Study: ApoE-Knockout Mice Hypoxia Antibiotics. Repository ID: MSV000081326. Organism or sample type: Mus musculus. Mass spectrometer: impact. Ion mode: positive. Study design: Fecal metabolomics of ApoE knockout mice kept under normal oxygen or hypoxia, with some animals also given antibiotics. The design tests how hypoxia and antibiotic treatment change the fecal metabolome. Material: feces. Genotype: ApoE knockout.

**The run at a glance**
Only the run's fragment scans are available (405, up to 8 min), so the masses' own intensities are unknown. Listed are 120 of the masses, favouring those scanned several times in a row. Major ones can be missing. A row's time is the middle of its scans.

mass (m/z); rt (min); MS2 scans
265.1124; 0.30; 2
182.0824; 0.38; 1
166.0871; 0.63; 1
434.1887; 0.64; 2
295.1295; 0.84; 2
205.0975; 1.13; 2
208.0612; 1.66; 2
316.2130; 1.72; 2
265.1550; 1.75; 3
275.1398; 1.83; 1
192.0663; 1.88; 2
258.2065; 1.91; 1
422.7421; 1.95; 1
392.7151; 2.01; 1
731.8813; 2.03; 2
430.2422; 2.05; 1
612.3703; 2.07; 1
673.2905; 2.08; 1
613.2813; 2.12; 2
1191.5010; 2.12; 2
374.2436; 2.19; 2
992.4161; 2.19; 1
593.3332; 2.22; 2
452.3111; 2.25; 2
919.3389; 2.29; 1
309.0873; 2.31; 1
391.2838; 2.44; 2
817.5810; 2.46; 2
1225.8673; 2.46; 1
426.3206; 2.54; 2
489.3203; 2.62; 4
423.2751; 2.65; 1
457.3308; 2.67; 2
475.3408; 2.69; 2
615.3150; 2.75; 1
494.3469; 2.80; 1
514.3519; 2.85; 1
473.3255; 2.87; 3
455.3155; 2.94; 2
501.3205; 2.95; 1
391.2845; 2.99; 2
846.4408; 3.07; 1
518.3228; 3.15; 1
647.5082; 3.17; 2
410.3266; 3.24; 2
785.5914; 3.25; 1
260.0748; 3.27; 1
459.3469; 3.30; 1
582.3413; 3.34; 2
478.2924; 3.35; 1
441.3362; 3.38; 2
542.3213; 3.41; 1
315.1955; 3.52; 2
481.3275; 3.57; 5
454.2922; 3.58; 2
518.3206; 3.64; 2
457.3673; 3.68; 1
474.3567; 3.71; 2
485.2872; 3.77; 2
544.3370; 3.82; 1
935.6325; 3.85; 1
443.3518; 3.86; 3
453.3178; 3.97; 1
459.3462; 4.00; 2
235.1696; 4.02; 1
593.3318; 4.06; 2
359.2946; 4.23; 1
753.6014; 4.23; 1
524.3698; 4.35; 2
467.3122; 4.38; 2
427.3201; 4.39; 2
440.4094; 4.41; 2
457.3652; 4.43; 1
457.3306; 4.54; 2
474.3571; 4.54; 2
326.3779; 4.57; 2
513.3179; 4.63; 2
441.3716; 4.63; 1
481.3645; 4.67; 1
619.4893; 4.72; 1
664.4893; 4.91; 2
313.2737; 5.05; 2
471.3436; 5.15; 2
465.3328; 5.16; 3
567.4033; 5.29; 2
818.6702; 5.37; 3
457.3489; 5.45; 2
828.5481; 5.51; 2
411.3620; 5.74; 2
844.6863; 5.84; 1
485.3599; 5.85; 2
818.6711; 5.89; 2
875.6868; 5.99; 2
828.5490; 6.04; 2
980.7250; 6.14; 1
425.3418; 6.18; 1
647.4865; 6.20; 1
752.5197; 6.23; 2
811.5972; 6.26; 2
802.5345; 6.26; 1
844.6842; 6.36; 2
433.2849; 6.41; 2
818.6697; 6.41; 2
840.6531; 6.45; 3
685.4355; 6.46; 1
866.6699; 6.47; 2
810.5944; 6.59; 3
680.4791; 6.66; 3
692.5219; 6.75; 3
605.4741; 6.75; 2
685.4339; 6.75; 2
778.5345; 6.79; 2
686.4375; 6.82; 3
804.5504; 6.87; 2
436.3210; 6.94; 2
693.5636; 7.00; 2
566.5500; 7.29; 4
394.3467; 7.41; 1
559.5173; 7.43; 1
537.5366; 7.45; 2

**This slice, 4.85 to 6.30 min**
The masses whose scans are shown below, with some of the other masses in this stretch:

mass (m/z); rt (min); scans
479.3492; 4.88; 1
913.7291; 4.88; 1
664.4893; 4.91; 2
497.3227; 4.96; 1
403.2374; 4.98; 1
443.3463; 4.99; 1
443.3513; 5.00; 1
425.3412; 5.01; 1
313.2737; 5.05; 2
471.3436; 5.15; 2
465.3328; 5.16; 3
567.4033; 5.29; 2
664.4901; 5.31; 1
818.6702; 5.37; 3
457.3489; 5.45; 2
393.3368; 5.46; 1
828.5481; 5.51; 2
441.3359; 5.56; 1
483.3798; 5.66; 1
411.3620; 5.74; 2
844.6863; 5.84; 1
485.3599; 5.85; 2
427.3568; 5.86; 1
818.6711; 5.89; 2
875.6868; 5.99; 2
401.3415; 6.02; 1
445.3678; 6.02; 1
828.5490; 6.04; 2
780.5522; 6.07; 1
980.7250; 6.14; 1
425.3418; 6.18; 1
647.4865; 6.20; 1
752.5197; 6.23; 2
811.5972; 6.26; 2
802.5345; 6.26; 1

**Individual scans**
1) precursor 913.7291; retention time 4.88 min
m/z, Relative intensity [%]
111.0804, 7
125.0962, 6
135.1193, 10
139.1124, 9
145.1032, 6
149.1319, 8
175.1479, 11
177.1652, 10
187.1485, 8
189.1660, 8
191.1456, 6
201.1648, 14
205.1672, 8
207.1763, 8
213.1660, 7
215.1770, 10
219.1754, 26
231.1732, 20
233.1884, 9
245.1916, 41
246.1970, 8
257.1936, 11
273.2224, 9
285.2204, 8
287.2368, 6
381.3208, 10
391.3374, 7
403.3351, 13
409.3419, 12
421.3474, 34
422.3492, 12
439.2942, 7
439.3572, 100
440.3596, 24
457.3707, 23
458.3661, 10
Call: The ion is C60H97O6+. Likely class: Prenol lipids.
Assigned peaks: 111.0804 = C7H11O+; 125.0962 = C8H13O+; 139.1124 = C9H15O+; 149.1319 = C11H17+; 175.1479 = C13H19+; 177.1652 = C13H21+; 187.1485 = C14H19+; 201.1648 = C15H21+; 207.1763 = C14H23O+; 219.1754 = C15H23O+; 231.1732 = C16H23O+; 245.1916 = C17H25O+; 273.2224 = C19H29O+; 285.2204 = C20H29O+; 287.2368 = C20H31O+; 391.3374 = C29H43+; 403.3351 = C30H43+; 421.3474 = C30H45O+; 439.3572 = C30H47O2+; 457.3707 = C30H49O3+

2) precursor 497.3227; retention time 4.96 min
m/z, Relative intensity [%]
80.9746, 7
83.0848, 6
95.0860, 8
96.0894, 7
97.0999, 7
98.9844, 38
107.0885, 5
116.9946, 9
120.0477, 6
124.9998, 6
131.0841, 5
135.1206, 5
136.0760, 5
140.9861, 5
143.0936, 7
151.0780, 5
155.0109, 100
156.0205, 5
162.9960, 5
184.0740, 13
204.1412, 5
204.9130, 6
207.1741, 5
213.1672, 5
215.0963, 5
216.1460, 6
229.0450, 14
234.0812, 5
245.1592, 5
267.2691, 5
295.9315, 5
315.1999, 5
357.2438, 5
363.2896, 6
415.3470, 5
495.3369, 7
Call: Tentatively the lipid LPG O-18:1 (C24H49O8P, [M+H]+).
Assigned peaks: 80.9746 = H2O3P+; 83.0848 = C6H11+; 95.0860 = C7H11+; 98.9844 = H4O4P+; 124.9998 = C2H6O4P+; 155.0109 = C3H8O5P+; 207.1741 = C14H23O+; 267.2691 = C18H35O+; 363.2896 = C23H39O3+

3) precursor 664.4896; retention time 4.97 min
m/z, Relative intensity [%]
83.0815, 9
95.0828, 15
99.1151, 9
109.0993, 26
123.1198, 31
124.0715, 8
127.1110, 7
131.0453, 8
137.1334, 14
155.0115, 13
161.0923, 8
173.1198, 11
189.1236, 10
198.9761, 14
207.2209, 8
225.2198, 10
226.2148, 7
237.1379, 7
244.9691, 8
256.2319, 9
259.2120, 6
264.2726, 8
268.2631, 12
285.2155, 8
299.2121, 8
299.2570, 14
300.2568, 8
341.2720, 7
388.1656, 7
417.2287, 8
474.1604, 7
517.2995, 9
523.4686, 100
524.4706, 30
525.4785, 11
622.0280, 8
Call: Level 3: PE 30:0 | C35H70NO8P | [M+H]+.
Assigned peaks: 127.1110 = C8H15O+; 137.1334 = C10H17+; 155.0115 = C3H8O5P+; 173.1198 = C12H15N+•; 268.2631 = C17H34NO+; 299.2570 = C18H35O3+

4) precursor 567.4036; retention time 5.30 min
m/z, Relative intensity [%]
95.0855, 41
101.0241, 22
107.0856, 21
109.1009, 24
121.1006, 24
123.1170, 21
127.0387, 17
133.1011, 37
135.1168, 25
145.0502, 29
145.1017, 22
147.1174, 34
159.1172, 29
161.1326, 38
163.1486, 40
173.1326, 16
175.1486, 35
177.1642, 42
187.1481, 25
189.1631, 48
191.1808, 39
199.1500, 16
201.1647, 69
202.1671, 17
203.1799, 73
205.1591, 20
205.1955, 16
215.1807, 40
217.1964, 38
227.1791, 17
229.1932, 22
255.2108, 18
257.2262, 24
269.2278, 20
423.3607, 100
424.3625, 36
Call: The ion is C36H55O5+. Likely class: Prenol lipids.
Assigned peaks: 95.0855 = C7H11+; 101.0241 = C4H5O3+; 107.0856 = C8H11+; 109.1009 = C8H13+; 121.1006 = C9H13+; 123.1170 = C9H15+; 127.0387 = C6H7O3+; 133.1011 = C10H13+; 135.1168 = C10H15+; 145.0502 = C6H9O4+; 145.1017 = C11H13+; 147.1174 = C11H15+; 159.1172 = C12H15+; 161.1326 = C12H17+; 163.1486 = C12H19+; 173.1326 = C13H17+; 175.1486 = C13H19+; 177.1642 = C13H21+; 187.1481 = C14H19+; 189.1631 = C14H21+; 191.1808 = C14H23+; 199.1500 = C15H19+; 201.1647 = C15H21+; 203.1799 = C15H23+; 205.1591 = C14H21O+; 205.1955 = C15H25+; 215.1807 = C16H23+; 217.1964 = C16H25+; 227.1791 = C17H23+; 255.2108 = C19H27+; 257.2262 = C19H29+; 269.2278 = C20H29+; 423.3607 = C30H47O+

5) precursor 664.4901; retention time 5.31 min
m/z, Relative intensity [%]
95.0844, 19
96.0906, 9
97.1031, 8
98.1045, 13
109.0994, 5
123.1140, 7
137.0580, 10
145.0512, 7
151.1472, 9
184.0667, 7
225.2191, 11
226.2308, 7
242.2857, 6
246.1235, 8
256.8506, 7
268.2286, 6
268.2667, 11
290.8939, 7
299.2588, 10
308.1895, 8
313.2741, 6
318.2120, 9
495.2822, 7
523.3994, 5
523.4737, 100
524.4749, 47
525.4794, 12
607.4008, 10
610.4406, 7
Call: Level 3: PE 30:0 | C35H70NO8P | [M+H]+.
Assigned peaks: 151.1472 = C11H19+; 242.2857 = C16H36N+; 268.2286 = C16H30NO2+; 299.2588 = C18H35O3+; 313.2741 = C19H37O3+; 523.4737 = C33H63O4+; 610.4406 = C31H65NO8P+ (C4H6 lost)

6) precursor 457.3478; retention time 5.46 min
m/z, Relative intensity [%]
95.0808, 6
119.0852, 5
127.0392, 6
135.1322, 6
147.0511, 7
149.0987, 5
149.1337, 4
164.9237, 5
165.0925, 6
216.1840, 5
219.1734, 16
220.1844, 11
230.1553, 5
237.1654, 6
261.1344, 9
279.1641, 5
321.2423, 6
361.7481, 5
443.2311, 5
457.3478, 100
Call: Low-mass fragments fit 165.0925 C10H13O2+, 149.1337 C11H17+, 119.0852 C9H11+. No confident formula. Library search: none.

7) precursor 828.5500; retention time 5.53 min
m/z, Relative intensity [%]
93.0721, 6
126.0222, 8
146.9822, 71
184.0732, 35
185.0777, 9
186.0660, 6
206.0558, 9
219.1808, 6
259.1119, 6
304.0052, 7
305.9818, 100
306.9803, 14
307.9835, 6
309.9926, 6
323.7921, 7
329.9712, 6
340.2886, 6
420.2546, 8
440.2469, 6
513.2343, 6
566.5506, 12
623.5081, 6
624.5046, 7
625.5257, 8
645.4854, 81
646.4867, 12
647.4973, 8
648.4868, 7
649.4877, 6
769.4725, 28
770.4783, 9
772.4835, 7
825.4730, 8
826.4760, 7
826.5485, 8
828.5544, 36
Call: Best ion formula, uncertain: C46H80NNaO8P+.
Assigned peaks: 146.9822 = C2H5NaO4P+; 206.0558 = C5H14NNaO4P+; 259.1119 = C19H15O+; 566.5506 = C36H72NO3+

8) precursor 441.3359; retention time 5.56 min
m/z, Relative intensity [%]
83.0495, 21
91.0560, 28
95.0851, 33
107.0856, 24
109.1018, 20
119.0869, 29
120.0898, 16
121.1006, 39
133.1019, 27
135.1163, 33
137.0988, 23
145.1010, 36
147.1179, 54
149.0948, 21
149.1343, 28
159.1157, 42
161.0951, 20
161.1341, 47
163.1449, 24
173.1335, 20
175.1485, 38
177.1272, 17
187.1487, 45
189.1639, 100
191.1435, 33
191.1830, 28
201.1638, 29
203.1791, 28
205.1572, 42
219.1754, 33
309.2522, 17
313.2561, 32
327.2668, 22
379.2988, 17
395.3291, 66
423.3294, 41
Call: Best ion formula, uncertain: C29H45O3+.
Assigned peaks: 83.0495 = C5H7O+; 95.0851 = C7H11+; 107.0856 = C8H11+; 109.1018 = C8H13+; 119.0869 = C9H11+; 121.1006 = C9H13+; 133.1019 = C10H13+; 135.1163 = C10H15+; 145.1010 = C11H13+; 147.1179 = C11H15+; 161.0951 = C11H13O+; 173.1335 = C13H17+; 175.1485 = C13H19+; 177.1272 = C12H17O+; 187.1487 = C14H19+; 189.1639 = C14H21+; 191.1435 = C13H19O+; 201.1638 = C15H21+; 203.1791 = C15H23+; 219.1754 = C15H23O+; 327.2668 = C23H35O+; 379.2988 = C27H39O+ (C2H6O2 lost); 395.3291 = C28H43O+ (CH2O2 lost); 423.3294 = C29H43O2+ (H2O lost)

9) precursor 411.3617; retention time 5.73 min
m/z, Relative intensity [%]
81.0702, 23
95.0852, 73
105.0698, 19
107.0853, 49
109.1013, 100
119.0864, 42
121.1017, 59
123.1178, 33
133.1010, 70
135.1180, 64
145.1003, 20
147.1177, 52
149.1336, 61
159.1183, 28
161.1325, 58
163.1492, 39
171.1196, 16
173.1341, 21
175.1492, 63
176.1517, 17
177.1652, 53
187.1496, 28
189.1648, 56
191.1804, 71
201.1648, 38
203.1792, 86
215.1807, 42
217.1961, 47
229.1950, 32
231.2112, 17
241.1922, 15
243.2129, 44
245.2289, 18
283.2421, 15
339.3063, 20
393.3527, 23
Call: The ion is C29H47O+.
Assigned peaks: 81.0702 = C6H9+; 95.0852 = C7H11+; 105.0698 = C8H9+; 107.0853 = C8H11+; 109.1013 = C8H13+; 119.0864 = C9H11+; 121.1017 = C9H13+; 123.1178 = C9H15+; 133.1010 = C10H13+; 135.1180 = C10H15+; 145.1003 = C11H13+; 147.1177 = C11H15+; 149.1336 = C11H17+; 159.1183 = C12H15+; 161.1325 = C12H17+; 163.1492 = C12H19+; 173.1341 = C13H17+; 175.1492 = C13H19+; 177.1652 = C13H21+; 187.1496 = C14H19+; 189.1648 = C14H21+; 191.1804 = C14H23+; 201.1648 = C15H21+; 203.1792 = C15H23+; 215.1807 = C16H23+; 217.1961 = C16H25+; 229.1950 = C17H25+; 231.2112 = C17H27+; 243.2129 = C18H27+; 283.2421 = C21H31+; 339.3063 = C25H39+ (C4H8O lost); 393.3527 = C29H45+ (H2O lost)

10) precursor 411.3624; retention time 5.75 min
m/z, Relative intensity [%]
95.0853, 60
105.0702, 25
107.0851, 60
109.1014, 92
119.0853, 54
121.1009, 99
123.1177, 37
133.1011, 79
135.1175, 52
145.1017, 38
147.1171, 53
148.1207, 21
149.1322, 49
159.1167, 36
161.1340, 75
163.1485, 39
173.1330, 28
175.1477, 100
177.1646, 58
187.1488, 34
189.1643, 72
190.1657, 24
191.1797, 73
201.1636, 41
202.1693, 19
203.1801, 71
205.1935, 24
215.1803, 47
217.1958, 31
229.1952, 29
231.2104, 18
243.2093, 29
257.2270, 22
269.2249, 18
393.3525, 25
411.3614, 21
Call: Ion C29H47O+, likely [M+H]+ of C29H46O; structure open.
Assigned peaks: 95.0853 = C7H11+; 105.0702 = C8H9+; 107.0851 = C8H11+; 109.1014 = C8H13+; 119.0853 = C9H11+; 121.1009 = C9H13+; 123.1177 = C9H15+; 133.1011 = C10H13+; 135.1175 = C10H15+; 145.1017 = C11H13+; 147.1171 = C11H15+; 149.1322 = C11H17+; 159.1167 = C12H15+; 163.1485 = C12H19+; 173.1330 = C13H17+; 175.1477 = C13H19+; 177.1646 = C13H21+; 187.1488 = C14H19+; 189.1643 = C14H21+; 191.1797 = C14H23+; 201.1636 = C15H21+; 203.1801 = C15H23+; 215.1803 = C16H23+; 217.1958 = C16H25+; 229.1952 = C17H25+; 231.2104 = C17H27+; 243.2093 = C18H27+; 257.2270 = C19H29+; 269.2249 = C20H29+; 393.3525 = C29H45+ (H2O lost); 411.3614 = C29H47O+ precursor
Chance of each structure for C29H46O [M+H]+: CC1(C)CCC2CCC3(C)C(=CCC4C5(C)CCC(=O)C(C)(C)C5CCC43C)C2C1, p=29%; CC1CCC2(C)CCC3(C)C(=CCC4C5(C)CCC(=O)C(C)C5CCC43C)C2C1C, p=3%; other, p=68%

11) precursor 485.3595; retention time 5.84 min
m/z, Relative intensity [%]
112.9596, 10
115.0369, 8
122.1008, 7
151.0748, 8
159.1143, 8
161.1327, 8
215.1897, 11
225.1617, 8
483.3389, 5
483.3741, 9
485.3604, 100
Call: Best ion formula, uncertain: C29H50NaO4+. This ion alone may not settle the call.

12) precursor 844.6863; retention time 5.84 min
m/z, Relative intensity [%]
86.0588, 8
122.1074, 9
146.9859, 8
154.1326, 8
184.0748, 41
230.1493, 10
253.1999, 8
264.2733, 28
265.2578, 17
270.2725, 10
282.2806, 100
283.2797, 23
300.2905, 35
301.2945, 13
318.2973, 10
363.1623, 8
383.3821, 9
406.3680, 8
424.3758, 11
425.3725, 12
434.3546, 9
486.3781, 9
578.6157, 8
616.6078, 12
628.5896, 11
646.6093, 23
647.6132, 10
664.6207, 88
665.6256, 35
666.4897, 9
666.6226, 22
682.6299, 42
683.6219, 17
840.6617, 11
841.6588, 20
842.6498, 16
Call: Mass differences fit C6H12O6 to 664.6207. No confident formula. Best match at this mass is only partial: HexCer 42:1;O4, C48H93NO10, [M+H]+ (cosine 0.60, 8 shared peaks). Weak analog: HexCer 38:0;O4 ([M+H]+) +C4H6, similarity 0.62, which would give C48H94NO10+.

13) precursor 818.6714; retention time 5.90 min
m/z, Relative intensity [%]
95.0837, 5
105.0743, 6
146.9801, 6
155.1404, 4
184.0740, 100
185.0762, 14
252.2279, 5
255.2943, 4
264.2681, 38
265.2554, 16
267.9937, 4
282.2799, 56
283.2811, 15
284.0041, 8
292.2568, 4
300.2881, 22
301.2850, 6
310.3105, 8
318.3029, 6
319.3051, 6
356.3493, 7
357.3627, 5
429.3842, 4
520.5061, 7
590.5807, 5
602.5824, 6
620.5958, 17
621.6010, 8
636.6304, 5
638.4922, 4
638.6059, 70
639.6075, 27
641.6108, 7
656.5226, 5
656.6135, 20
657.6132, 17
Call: Mass differences fit C6H12O6 to 638.6059. No confident formula. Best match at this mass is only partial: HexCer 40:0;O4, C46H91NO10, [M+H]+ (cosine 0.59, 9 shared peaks). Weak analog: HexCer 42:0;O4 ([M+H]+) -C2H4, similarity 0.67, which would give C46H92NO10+.

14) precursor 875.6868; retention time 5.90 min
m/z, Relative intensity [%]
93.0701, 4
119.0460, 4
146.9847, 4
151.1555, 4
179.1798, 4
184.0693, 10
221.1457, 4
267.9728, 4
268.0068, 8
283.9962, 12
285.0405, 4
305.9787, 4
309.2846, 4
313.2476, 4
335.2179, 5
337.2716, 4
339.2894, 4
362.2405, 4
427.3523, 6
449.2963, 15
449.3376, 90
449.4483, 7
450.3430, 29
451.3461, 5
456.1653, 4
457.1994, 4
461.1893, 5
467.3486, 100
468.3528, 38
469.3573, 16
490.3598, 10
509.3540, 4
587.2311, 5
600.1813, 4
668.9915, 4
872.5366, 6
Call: Best ion formula, uncertain: C58H92NaO4+. This ion alone may not settle the call.
Assigned peaks: 119.0460 = C6H8NaO+; 179.1798 = C13H23+; 335.2179 = C18H32NaO4+; 427.3523 = C27H48NaO2+; 449.3376 = C29H46NaO2+; 467.3486 = C29H48NaO3+

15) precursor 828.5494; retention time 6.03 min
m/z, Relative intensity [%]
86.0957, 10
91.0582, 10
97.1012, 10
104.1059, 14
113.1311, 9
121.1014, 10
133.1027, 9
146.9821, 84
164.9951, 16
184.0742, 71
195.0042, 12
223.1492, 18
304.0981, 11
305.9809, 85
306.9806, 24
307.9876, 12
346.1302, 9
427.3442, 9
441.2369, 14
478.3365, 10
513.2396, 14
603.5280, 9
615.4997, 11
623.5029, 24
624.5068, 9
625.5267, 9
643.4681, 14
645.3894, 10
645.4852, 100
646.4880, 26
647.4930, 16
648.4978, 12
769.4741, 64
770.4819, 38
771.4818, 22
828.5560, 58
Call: Ion C46H80NNaO8P+, likely [M+Na]+ of C46H80NO8P; structure open.
Assigned peaks: 86.0957 = C5H12N+; 97.1012 = C7H13+; 121.1014 = C9H13+; 146.9821 = C2H5NaO4P+; 223.1492 = C17H19+; 304.0981 = C19H14NO3+; 513.2396 = C27H39NaO6P+; 769.4741 = C43H71NaO8P+ (C3H9N lost); 770.4819 = C43H72NaO8P+•; 771.4818 = C42H71NNaO8P+•; 828.5560 = C46H80NNaO8P+ precursor

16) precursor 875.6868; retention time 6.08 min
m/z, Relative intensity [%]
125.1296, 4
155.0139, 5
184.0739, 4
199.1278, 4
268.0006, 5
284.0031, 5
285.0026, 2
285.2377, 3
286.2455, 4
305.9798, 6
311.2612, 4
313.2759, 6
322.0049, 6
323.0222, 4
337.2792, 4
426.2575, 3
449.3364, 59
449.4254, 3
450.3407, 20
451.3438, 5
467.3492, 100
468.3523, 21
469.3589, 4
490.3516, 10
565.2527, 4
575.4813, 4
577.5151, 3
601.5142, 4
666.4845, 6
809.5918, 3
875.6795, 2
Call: Best ion formula, uncertain: C58H92NaO4+. This ion alone may not settle the call.
Assigned peaks: 313.2759 = C19H37O3+; 449.3364 = C29H46NaO2+

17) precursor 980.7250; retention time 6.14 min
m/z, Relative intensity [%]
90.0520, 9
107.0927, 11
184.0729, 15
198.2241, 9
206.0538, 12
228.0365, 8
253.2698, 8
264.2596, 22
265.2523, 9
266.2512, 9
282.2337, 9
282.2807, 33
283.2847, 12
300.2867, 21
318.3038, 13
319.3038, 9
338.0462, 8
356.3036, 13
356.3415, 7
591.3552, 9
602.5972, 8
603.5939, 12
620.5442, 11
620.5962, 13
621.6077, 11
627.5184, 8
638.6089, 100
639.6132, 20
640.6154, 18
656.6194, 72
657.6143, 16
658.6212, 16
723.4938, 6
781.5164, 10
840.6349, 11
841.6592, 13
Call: Ion C52H102NO15+, likely [M+H]+ of C52H101NO15; structure open.
Assigned peaks: 228.0365 = C5H10NO9+; 265.2523 = C18H33O+; 282.2807 = C18H36NO+; 591.3552 = C26H55O14+; 620.5442 = C35H74NO7+; 620.5962 = C40H78NO3+; 627.5184 = C37H71O7+; 638.6089 = C40H80NO4+; 656.6194 = C40H82NO5+; 723.4938 = C37H71O13+; 841.6592 = C45H93O13+

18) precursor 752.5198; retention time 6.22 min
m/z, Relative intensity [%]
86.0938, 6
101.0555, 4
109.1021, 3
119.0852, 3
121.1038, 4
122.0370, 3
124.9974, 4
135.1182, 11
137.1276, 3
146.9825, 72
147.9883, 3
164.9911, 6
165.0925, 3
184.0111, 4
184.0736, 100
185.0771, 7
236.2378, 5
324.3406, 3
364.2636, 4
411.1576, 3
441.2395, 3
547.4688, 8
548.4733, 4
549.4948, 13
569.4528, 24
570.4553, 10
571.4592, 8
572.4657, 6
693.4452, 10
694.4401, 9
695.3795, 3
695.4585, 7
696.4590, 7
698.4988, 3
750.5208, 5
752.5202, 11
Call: Best ion formula, uncertain: C42H75NO8P+.
Assigned peaks: 135.1182 = C10H15+; 184.0736 = C5H15NO4P+; 236.2378 = C16H30N+; 549.4948 = C38H63NO+•; 693.4452 = C39H66O8P+ (C3H9N lost); 694.4401 = C38H65NO8P+ (C4H10 lost); 696.4590 = C38H67NO8P+ (C4H8 lost); 752.5202 = C42H75NO8P+ precursor

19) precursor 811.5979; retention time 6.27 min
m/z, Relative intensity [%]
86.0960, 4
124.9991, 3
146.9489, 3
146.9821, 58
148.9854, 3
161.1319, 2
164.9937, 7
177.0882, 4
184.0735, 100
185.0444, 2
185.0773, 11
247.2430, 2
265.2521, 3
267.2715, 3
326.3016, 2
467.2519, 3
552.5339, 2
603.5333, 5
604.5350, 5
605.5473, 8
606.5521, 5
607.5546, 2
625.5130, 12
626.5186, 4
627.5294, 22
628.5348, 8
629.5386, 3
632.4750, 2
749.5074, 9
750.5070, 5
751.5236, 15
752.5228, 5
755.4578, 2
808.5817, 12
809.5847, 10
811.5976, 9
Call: Tentatively the lipid PC 38:4 (C46H84NO8P, [M+H]+). The selected precursor is its M+1 isotope peak.

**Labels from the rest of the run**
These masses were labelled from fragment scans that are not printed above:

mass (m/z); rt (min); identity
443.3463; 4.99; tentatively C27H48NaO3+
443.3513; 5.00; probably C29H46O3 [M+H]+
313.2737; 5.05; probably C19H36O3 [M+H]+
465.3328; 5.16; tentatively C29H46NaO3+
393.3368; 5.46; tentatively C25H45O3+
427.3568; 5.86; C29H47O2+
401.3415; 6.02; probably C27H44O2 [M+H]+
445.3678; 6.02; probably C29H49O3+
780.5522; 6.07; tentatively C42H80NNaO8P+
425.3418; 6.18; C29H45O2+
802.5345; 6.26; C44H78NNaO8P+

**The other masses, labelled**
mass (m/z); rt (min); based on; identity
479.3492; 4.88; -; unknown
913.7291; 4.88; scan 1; C60H97O6+
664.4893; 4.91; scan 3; PE 30:0, C35H70NO8P [M+H]+
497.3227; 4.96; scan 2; tentatively LPG O-18:1, C24H49O8P [M+H]+
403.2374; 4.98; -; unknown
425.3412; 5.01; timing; probably [M+H-H2O]+ of the molecule that gives 443.3513 (C29H46O3)
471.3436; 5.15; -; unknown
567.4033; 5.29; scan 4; C36H55O5+
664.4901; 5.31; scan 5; PE 30:0, C35H70NO8P [M+H]+
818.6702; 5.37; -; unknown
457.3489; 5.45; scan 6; unknown
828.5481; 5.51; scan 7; tentatively C46H80NNaO8P+
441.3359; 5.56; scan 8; tentatively C29H45O3+
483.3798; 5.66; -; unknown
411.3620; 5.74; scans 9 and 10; probably C29H46O [M+H]+
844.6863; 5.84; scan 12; unknown
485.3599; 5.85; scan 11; tentatively C29H50NaO4+
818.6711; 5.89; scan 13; unknown
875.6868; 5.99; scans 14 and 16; tentatively C58H92NaO4+
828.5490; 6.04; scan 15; probably C46H80NO8P [M+Na]+
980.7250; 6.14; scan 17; probably C52H101NO15 [M+H]+
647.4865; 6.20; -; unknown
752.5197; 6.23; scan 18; tentatively C42H75NO8P+
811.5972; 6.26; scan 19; perhaps an isotope peak of C46H85NO8P+

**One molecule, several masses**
- At 5.00 min, 2 masses probably come from one molecule, C29H46O3: 443.3513 [M+H]+ and 425.3412 [M+H-H2O]+.